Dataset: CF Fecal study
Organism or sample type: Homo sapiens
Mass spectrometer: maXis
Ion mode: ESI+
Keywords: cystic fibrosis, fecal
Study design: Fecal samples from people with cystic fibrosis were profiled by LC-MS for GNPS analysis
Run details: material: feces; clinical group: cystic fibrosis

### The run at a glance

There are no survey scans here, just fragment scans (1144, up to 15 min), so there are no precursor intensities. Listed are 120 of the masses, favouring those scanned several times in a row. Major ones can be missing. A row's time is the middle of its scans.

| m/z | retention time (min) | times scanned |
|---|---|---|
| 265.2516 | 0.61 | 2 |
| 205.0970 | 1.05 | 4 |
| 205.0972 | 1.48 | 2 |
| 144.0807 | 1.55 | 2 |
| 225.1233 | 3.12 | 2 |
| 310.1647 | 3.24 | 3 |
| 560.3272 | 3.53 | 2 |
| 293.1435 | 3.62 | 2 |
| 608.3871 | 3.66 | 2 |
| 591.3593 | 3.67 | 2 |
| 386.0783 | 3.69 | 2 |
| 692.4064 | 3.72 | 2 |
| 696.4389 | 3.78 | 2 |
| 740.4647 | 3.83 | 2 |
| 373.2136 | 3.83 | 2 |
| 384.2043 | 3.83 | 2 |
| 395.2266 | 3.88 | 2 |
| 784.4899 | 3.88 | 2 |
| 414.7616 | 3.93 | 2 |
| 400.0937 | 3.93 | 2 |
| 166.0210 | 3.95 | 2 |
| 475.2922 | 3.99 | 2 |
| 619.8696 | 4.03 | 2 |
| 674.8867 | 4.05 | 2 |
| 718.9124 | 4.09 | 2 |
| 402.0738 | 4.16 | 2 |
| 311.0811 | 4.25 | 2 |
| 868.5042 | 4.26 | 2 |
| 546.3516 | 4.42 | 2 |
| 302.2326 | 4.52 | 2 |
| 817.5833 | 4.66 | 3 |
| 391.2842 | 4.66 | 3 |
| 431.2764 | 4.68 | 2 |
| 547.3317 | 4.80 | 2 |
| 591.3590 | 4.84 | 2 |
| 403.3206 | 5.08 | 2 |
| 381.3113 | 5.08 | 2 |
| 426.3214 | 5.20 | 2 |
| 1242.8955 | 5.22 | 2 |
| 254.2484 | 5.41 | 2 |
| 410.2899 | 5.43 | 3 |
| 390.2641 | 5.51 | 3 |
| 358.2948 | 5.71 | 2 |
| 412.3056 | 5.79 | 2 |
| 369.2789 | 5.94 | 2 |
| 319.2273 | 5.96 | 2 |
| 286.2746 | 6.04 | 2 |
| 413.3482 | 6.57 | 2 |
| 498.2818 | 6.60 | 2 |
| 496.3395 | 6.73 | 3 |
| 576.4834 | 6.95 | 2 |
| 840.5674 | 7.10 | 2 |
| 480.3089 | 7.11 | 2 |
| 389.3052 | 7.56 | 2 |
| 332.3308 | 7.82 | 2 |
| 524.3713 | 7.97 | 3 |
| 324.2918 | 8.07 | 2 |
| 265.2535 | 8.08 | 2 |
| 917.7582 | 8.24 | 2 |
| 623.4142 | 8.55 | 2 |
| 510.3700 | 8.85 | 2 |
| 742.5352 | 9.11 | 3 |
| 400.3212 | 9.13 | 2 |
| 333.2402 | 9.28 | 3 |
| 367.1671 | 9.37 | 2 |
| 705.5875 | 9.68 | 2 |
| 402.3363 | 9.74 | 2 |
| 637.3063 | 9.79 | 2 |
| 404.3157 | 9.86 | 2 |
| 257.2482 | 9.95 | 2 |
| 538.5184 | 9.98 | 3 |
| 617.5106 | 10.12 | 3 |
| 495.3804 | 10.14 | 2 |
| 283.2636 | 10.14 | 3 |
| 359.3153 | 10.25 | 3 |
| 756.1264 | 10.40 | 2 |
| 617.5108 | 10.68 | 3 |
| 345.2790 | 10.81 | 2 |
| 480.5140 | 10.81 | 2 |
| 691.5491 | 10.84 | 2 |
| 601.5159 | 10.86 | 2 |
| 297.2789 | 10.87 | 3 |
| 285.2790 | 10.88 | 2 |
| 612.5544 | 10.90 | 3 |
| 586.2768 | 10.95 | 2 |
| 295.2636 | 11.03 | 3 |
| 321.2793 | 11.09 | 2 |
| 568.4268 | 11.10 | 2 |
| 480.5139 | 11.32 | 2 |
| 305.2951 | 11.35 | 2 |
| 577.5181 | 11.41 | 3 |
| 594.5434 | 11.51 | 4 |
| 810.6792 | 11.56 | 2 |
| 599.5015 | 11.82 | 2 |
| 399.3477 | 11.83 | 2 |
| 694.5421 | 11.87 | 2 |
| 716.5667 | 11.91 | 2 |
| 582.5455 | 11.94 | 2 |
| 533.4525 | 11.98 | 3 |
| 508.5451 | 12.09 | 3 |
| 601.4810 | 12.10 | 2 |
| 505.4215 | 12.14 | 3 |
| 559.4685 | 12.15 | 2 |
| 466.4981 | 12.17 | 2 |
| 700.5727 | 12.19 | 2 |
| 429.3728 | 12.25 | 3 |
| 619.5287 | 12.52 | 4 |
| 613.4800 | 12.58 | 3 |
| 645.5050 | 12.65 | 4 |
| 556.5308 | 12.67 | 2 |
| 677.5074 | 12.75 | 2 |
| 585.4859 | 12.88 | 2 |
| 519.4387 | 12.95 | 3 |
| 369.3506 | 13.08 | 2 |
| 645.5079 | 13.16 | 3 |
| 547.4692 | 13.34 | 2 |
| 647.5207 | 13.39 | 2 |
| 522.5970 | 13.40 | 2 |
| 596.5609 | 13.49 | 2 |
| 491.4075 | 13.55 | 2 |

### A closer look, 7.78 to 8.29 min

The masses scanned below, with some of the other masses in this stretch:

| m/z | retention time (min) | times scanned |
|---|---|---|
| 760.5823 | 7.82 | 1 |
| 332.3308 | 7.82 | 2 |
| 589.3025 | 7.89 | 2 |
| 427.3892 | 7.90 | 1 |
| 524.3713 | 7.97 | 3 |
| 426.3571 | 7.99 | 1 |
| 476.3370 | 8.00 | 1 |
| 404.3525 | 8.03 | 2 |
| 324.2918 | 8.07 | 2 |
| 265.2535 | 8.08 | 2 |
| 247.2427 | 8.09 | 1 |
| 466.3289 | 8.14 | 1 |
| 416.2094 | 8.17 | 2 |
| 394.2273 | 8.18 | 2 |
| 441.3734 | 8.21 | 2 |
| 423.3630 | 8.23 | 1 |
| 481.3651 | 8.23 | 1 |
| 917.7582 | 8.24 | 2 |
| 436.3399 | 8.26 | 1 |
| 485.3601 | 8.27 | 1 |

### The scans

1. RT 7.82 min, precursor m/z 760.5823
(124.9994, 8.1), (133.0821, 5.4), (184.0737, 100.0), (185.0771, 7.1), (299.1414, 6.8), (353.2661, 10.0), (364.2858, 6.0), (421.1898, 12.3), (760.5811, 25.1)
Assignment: Lipid: PC 34:1 (C42H82NO8P, [M+H]+).
Peak assignments:
m/z 760.5811 precursor
m/z 364.2858 C22H38NO3+
m/z 353.2661 C21H37O4+
m/z 184.0737 C5H15NO4P+
m/z 124.9994 C2H6O4P+

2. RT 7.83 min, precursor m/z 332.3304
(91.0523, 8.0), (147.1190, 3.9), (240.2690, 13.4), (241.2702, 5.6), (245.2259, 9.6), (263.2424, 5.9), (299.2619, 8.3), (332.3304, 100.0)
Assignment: [M]+ of C23H42N; a weak lead is Benzyl-dimethyl-tetradecylammonium, CCCCCCCCCCCCCC[N+](C)(C)Cc1ccccc1 or something close to it.

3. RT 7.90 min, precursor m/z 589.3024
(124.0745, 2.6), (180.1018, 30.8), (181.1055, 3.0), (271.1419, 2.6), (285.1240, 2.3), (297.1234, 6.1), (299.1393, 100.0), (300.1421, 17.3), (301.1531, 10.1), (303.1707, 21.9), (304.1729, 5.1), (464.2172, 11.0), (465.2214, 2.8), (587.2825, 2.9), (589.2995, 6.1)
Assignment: [M+H]+ of C33H40N4O6; a weak lead is C=CC1=C(C)C(Cc2[nH]c(Cc3[nH]c(C=C4NC(=O)C(C)=C4CC)c(C)c3CCC(=O)O)c(CCC(=O)O)c2C)NC1=O or something close to it. Estimated probability 0.51.
Peak assignments:
m/z 589.2995 precursor
m/z 464.2172 C26H30N3O5+ (loss of C7H11NO)
m/z 303.1707 C17H23N2O3+
m/z 301.1531 C17H21N2O3+
m/z 299.1393 C17H19N2O3+
m/z 297.1234 C17H17N2O3+
m/z 180.1018 C10H14NO2+

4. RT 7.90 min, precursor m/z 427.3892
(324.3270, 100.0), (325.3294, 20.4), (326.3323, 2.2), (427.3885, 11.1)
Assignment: [M+H]+ of C25H50N2O3; a weak lead is carboxymethyl-dimethyl-[3-(octadecanoylamino)propyl]azanium, CCCCCCCCCCCCCCCCCC(=O)NCCC[N+](C)(C)CC(=O)[O-] or something close to it. Estimated probability 0.69.
Peak assignments:
m/z 427.3885 precursor
m/z 324.3270 C21H42NO+ (loss of C4H9NO2)

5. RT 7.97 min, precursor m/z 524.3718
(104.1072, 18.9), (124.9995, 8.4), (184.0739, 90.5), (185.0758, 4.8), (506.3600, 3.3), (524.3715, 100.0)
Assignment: [M+H]+ of LPC 18:0, C26H54NO7P (rule-based lipid annotation). The spectrum gives chain length, not branching or attachment site.
Peak assignments:
m/z 524.3715 precursor
m/z 184.0739 C5H15NO4P+
m/z 124.9995 C2H6O4P+
m/z 104.1072 C5H14NO+

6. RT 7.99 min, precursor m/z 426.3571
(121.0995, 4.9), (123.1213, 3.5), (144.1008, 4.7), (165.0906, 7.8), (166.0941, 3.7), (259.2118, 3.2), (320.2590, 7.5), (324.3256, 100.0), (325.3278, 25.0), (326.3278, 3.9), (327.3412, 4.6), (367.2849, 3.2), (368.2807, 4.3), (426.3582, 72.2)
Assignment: The ion is C25H48NO4+. Estimated probability 0.96. Likely class: Fatty Acyls. This scan alone may not settle the call.
Peak assignments:
m/z 426.3582 precursor
m/z 368.2807 C21H38NO4+ (loss of C4H10)
m/z 324.3256 C21H42NO+ (loss of C4H6O3)
m/z 165.0906 C10H13O2+
m/z 144.1008 C7H14NO2+

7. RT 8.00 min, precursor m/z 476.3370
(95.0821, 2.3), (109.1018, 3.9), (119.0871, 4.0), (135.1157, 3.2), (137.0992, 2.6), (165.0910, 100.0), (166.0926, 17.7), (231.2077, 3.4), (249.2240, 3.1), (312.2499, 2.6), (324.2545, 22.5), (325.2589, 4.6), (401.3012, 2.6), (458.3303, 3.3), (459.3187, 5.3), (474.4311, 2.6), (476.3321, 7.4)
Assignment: C28H46NO5+; most likely C28H45NO5 as [M+H]+. No structure assigned. Estimated probability 0.89.
Peak assignments:
m/z 476.3321 precursor
m/z 324.2545 C19H34NO3+ (loss of C9H12O2)
m/z 165.0910 C10H13O2+
Candidates for C28H45NO5 [M+H]+, with the chance of each:
18% Cc1c(C)c2c(c(C)c1O)CCC(C)(CCCC(C)CCCC(C)CCC(=O)NCC(=O)O)O2 (in silico)
82% something else

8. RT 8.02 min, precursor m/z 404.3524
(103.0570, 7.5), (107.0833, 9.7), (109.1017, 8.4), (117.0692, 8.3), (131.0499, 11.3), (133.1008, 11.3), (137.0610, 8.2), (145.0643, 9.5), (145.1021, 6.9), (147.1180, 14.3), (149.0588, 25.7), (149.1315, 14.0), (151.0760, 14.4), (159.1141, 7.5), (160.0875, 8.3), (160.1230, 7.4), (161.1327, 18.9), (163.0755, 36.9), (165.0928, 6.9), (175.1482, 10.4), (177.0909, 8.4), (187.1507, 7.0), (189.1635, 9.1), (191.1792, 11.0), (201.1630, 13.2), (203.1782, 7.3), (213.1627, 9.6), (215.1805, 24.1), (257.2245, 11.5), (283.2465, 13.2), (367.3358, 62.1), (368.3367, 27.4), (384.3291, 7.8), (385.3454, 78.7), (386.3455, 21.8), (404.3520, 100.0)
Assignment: The ion is C26H46NO2+. Estimated probability 0.91.
Peak assignments:
m/z 404.3520 precursor
m/z 257.2245 C19H29+ (loss of C7H17NO2)
m/z 215.1805 C16H23+ (loss of C10H23NO2)
m/z 213.1627 C16H21+
m/z 203.1782 C15H23+
m/z 201.1630 C15H21+
m/z 191.1792 C14H23+
m/z 189.1635 C14H21+
m/z 177.0909 C11H13O2+
m/z 175.1482 C13H19+
m/z 163.0755 C10H11O2+
m/z 161.1327 C12H17+
m/z 160.0875 C11H12O+•
m/z 151.0760 C9H11O2+
m/z 149.1315 C11H17+
m/z 149.0588 C9H9O2+
m/z 147.1180 C11H15+
m/z 145.1021 C11H13+
m/z 145.0643 C10H9O+
m/z 133.1008 C10H13+
m/z 131.0499 C9H7O+
m/z 117.0692 C9H9+
m/z 109.1017 C8H13+

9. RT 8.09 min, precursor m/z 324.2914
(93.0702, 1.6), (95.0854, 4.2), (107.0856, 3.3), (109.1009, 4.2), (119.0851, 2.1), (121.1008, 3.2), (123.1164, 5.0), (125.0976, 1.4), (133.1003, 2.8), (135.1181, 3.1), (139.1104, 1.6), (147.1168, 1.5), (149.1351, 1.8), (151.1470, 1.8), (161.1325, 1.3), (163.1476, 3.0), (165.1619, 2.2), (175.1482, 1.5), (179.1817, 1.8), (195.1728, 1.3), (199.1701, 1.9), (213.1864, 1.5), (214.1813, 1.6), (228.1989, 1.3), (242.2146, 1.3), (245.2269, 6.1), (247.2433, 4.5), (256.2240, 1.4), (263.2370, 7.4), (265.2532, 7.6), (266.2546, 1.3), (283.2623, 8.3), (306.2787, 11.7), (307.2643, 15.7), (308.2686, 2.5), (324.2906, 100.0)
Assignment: The ion is C20H38NO2+. Estimated probability 1.00.
Peak assignments:
m/z 324.2906 precursor
m/z 307.2643 C20H35O2+ (loss of NH3)
m/z 306.2787 C20H36NO+ (loss of H2O)
m/z 283.2623 C18H35O2+ (loss of C2H3N)
m/z 265.2532 C18H33O+ (loss of C2H5NO)
m/z 263.2370 C18H31O+ (loss of C2H7NO)
m/z 247.2433 C18H31+ (loss of C2H7NO2)
m/z 245.2269 C18H29+
m/z 214.1813 C12H24NO2+ (loss of C8H14)
m/z 213.1864 C13H25O2+ (loss of C7H13N)
m/z 199.1701 C12H23O2+ (loss of C8H15N)
m/z 175.1482 C13H19+
m/z 163.1476 C12H19+ (loss of C8H19NO2)
m/z 161.1325 C12H17+
m/z 151.1470 C11H19+ (loss of C9H19NO2)
m/z 147.1168 C11H15+
m/z 133.1003 C10H13+
m/z 123.1164 C9H15+
m/z 121.1008 C9H13+
m/z 119.0851 C9H11+
m/z 109.1009 C8H13+
m/z 107.0856 C8H11+
m/z 95.0854 C7H11+
m/z 93.0702 C7H9+

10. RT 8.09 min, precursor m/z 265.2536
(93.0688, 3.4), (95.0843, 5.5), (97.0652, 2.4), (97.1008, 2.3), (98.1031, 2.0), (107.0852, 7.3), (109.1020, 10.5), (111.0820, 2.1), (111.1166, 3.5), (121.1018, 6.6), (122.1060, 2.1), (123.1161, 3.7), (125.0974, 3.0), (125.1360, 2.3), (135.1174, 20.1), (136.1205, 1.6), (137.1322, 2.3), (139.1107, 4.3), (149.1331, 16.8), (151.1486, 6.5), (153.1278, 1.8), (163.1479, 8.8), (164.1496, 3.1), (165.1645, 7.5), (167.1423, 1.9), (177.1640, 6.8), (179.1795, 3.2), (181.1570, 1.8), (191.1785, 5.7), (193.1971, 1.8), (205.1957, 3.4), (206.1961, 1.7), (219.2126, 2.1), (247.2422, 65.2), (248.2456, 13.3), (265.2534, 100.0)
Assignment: The ion is C18H33O+. Estimated probability 1.00.
Peak assignments:
m/z 265.2534 precursor
m/z 247.2422 C18H31+ (loss of H2O)
m/z 205.1957 C15H25+ (loss of C3H8O)
m/z 191.1785 C14H23+ (loss of C4H10O)
m/z 179.1795 C13H23+ (loss of C5H10O)
m/z 177.1640 C13H21+ (loss of C5H12O)
m/z 165.1645 C12H21+ (loss of C6H12O)
m/z 163.1479 C12H19+ (loss of C6H14O)
m/z 151.1486 C11H19+ (loss of C7H14O)
m/z 149.1331 C11H17+ (loss of C7H16O)
m/z 139.1107 C9H15O+ (loss of C9H18)
m/z 135.1174 C10H15+ (loss of C8H18O)
m/z 123.1161 C9H15+ (loss of C9H18O)
m/z 121.1018 C9H13+ (loss of C9H20O)
m/z 111.1166 C8H15+ (loss of C10H18O)
m/z 109.1020 C8H13+ (loss of C10H20O)
m/z 107.0852 C8H11+ (loss of C10H22O)
m/z 95.0843 C7H11+ (loss of C11H22O)
m/z 93.0688 C7H9+ (loss of C11H24O)

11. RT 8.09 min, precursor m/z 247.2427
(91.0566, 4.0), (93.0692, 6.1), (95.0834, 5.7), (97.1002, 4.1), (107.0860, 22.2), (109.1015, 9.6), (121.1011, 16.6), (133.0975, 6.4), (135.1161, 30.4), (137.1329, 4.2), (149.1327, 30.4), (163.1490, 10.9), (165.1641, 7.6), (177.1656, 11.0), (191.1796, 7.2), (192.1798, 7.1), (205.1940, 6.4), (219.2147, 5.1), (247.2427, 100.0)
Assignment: The ion is C18H31+. Estimated probability 1.00.
Peak assignments:
m/z 247.2427 precursor
m/z 205.1940 C15H25+ (loss of C3H6)
m/z 191.1796 C14H23+ (loss of C4H8)
m/z 165.1641 C12H21+ (loss of C6H10)
m/z 163.1490 C12H19+ (loss of C6H12)
m/z 149.1327 C11H17+ (loss of C7H14)
m/z 137.1329 C10H17+ (loss of C8H14)
m/z 135.1161 C10H15+ (loss of C8H16)
m/z 121.1011 C9H13+ (loss of C9H18)
m/z 109.1015 C8H13+ (loss of C10H18)
m/z 107.0860 C8H11+ (loss of C10H20)
m/z 97.1002 C7H13+ (loss of C11H18)
m/z 93.0692 C7H9+ (loss of C11H22)

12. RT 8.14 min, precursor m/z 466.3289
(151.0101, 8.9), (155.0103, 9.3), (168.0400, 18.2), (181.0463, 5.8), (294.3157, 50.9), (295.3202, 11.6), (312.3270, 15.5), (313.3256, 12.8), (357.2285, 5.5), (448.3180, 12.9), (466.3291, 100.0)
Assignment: C23H49NO6P+; most likely C23H48NO6P as [M+H]+. No structure assigned. Estimated probability 0.92.
Peak assignments:
m/z 466.3291 precursor
m/z 448.3180 C23H47NO5P+ (loss of H2O)
m/z 312.3270 C20H42NO+ (loss of C3H7O5P)
m/z 294.3157 C20H40N+ (loss of C3H9O6P)
m/z 155.0103 C3H8O5P+
Candidates for C23H48NO6P [M+H]+, with the chance of each:
15% CCCCCCCCC=CCCCCCCCCNCCOP(=O)(O)OCC(O)CO (in silico)
85% something else

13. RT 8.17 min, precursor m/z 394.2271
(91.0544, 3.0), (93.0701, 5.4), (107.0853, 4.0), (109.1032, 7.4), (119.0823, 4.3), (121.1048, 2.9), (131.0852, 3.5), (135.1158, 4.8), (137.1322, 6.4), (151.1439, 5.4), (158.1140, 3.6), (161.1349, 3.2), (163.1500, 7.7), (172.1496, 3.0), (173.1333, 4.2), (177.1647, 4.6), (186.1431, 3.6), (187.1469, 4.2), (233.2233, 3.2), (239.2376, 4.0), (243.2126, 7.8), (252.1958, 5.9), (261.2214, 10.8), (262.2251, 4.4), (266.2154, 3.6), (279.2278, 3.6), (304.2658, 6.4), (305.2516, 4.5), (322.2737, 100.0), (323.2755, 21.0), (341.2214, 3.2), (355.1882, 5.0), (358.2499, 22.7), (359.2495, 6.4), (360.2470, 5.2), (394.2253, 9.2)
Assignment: Mass differences fit HCl to 358.2499. Low-mass fragments fit 137.1322 C10H17+, 93.0701 C7H9+.

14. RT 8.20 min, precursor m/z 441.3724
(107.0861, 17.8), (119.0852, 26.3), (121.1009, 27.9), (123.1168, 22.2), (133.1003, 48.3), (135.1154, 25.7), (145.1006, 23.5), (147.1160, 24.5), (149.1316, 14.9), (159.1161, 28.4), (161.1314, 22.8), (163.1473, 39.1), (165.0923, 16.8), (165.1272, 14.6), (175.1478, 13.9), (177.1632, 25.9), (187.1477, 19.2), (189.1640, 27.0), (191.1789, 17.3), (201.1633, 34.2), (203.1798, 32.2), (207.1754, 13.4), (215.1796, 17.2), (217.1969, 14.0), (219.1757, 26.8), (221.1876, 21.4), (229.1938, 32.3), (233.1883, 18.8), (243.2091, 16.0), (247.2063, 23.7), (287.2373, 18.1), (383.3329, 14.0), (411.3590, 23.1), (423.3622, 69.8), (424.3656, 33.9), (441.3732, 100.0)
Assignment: C30H48O2, [M+H]+: Soyaspongenol C or an isomer (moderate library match). CC1(C)C=CC2(C)CCC3(C)C(=CCC4C5(C)CCC(O)C(C)(CO)C5CCC43C)C2C1.
Peak assignments:
m/z 441.3732 precursor
m/z 423.3622 C30H47O+ (loss of H2O)
m/z 247.2063 C17H27O+ (loss of C13H22O)
m/z 233.1883 C16H25O+
m/z 229.1938 C17H25+
m/z 219.1757 C15H23O+
m/z 215.1796 C16H23+
m/z 203.1798 C15H23+
m/z 201.1633 C15H21+
m/z 191.1789 C14H23+
m/z 189.1640 C14H21+
m/z 187.1477 C14H19+
m/z 177.1632 C13H21+
m/z 175.1478 C13H19+
m/z 163.1473 C12H19+
m/z 161.1314 C12H17+
m/z 159.1161 C12H15+
m/z 149.1316 C11H17+
m/z 147.1160 C11H15+
m/z 145.1006 C11H13+
m/z 133.1003 C10H13+
m/z 123.1168 C9H15+
m/z 121.1009 C9H13+
m/z 119.0852 C9H11+
m/z 107.0861 C8H11+

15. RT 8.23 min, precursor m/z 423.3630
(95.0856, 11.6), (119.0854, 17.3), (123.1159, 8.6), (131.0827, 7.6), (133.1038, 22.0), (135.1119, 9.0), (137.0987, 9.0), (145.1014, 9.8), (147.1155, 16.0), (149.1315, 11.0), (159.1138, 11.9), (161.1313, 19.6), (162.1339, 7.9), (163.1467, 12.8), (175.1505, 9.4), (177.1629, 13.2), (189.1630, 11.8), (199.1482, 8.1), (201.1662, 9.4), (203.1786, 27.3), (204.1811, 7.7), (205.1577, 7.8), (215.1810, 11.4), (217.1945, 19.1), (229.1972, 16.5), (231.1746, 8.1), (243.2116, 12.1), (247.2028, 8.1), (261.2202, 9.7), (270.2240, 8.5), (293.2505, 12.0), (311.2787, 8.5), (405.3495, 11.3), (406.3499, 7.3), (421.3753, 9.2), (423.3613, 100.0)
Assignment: Elutes with scan 14, and together they fit one molecule, C30H48O2, as [M+H]+ there and [M+H-H2O]+ here. That would make the ion C30H47O+.
Peak assignments:
m/z 423.3613 precursor
m/z 405.3495 C30H45+ (loss of H2O)
m/z 261.2202 C18H29O+ (loss of C12H18)
m/z 243.2116 C18H27+ (loss of C12H20O)
m/z 231.1746 C16H23O+ (loss of C14H24)
m/z 217.1945 C16H25+
m/z 215.1810 C16H23+
m/z 205.1577 C14H21O+
m/z 203.1786 C15H23+
m/z 199.1482 C15H19+
m/z 189.1630 C14H21+
m/z 177.1629 C13H21+
m/z 161.1313 C12H17+
m/z 149.1315 C11H17+
m/z 145.1014 C11H13+
m/z 123.1159 C9H15+
m/z 119.0854 C9H11+
m/z 95.0856 C7H11+

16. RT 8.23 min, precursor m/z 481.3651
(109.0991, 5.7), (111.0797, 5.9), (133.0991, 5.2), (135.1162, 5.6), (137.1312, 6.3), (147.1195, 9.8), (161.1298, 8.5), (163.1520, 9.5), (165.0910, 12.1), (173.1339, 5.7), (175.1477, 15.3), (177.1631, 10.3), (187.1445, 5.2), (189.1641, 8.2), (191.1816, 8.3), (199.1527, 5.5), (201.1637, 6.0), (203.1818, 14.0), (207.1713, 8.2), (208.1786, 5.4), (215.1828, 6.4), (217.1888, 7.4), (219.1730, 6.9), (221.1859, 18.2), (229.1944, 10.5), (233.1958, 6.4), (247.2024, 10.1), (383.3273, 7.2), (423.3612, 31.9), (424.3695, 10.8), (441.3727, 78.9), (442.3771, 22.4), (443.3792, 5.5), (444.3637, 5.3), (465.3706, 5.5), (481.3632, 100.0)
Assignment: C30H50NaO3+; most likely C30H50O3 as [M+Na]+. No structure assigned. Estimated probability 0.83.
Peak assignments:
m/z 481.3632 precursor
m/z 383.3273 C25H44NaO+ (loss of C5H6O2)
m/z 247.2024 C15H28NaO+
m/z 229.1944 C17H25+
m/z 221.1859 C13H26NaO+
m/z 207.1713 C12H24NaO+
m/z 201.1637 C15H21+
m/z 189.1641 C14H21+
m/z 177.1631 C13H21+
m/z 175.1477 C13H19+
m/z 165.0910 C10H13O2+
m/z 135.1162 C10H15+
m/z 111.0797 C7H11O+

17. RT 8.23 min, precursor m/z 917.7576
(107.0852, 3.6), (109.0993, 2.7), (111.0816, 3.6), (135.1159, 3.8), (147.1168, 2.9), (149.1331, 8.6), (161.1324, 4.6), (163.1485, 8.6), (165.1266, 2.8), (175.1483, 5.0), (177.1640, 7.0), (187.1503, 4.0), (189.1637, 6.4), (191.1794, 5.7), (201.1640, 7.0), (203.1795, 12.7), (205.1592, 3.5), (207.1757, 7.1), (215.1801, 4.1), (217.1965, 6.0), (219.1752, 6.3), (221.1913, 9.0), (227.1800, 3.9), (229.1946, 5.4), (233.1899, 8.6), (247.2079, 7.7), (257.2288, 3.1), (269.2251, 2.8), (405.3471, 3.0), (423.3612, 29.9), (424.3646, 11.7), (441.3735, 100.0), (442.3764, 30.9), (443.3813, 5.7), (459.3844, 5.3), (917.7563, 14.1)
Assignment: Appears at about the same time as scan 16, and together they fit one molecule, C30H50O3, as [M+Na]+ there and [2M+H]+ here. The ion is then C60H101O6+.
Peak assignments:
m/z 917.7563 precursor
m/z 459.3844 C30H51O3+
m/z 441.3735 C30H49O2+
m/z 423.3612 C30H47O+
m/z 233.1899 C16H25O+
m/z 229.1946 C17H25+
m/z 221.1913 C15H25O+
m/z 219.1752 C15H23O+
m/z 217.1965 C16H25+
m/z 215.1801 C16H23+
m/z 207.1757 C14H23O+
m/z 203.1795 C15H23+
m/z 201.1640 C15H21+
m/z 191.1794 C14H23+
m/z 189.1637 C14H21+
m/z 177.1640 C13H21+
m/z 175.1483 C13H19+
m/z 163.1485 C12H19+
m/z 161.1324 C12H17+
m/z 149.1331 C11H17+

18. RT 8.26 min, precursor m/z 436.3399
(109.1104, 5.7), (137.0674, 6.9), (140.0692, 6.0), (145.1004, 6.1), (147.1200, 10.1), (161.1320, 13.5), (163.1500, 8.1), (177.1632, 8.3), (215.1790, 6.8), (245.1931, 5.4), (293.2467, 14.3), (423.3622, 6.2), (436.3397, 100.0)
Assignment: Ion formula probably C24H47NNaO4+. Another ion of the same compound would help confirm this. Estimated probability 0.62.
Peak assignments:
m/z 436.3397 precursor
m/z 215.1790 C16H23+
m/z 177.1632 C13H21+
m/z 161.1320 C12H17+
m/z 145.1004 C11H13+
m/z 140.0692 C5H11NNaO2+

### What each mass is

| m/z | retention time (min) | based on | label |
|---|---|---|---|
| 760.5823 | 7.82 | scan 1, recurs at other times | PC 34:1, C42H82NO8P [M+H]+ (perhaps background, or a peak's tail) |
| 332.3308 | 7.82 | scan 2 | tentatively Benzyl-dimethyl-tetradecylammonium or an isomer, C23H42N [M]+, usually a lab contaminant |
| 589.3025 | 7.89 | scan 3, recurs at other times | tentatively C=CC1=C(C)C(Cc2[nH]c(Cc3[nH]c(C=C4NC(=O)C(C)=C4CC)c(C)c3CCC(=O)O)c(CCC(=O)O)c2C)NC1=O or an isomer, C33H40N4O6 [M+H]+ (perhaps background, or a peak's tail) |
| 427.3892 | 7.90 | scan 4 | tentatively carboxymethyl-dimethyl-[3-(octadecanoylamino)propyl]azanium or an isomer, C25H50N2O3 [M+H]+, usually a lab contaminant |
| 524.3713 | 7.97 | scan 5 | LPC 18:0, C26H54NO7P [M+H]+ |
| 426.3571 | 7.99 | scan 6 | probably C25H48NO4+ |
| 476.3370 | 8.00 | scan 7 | probably C28H45NO5 [M+H]+ |
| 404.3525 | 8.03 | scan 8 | C26H46NO2+ |
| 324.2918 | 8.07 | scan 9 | C20H38NO2+ |
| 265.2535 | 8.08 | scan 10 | C18H33O+ |
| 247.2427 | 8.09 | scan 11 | C18H31+ |
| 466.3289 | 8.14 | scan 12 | probably C23H48NO6P [M+H]+ |
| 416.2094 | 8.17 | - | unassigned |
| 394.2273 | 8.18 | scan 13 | unassigned |
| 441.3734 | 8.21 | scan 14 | tentatively Soyaspongenol C or an isomer, C30H48O2 [M+H]+ |
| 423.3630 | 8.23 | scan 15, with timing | probably [M+H-H2O]+ of the molecule that gives 441.3734 (tentatively Soyaspongenol C or an isomer) |
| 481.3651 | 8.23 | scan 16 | probably C30H50O3 [M+Na]+ |
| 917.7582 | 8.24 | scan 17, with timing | probably [2M+H]+ of the molecule that gives 481.3651 (C30H50O3) |
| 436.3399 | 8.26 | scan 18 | tentatively C24H47NNaO4+ |
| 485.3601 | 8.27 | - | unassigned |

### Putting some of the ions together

- At 8.21 min, 2 masses probably come from one molecule, tentatively Soyaspongenol C or an isomer (C30H48O2): 441.3734 [M+H]+ and 423.3630 [M+H-H2O]+.
- At 8.23 min, 2 masses probably come from one molecule, C30H50O3: 481.3651 [M+Na]+ and 917.7582 [2M+H]+.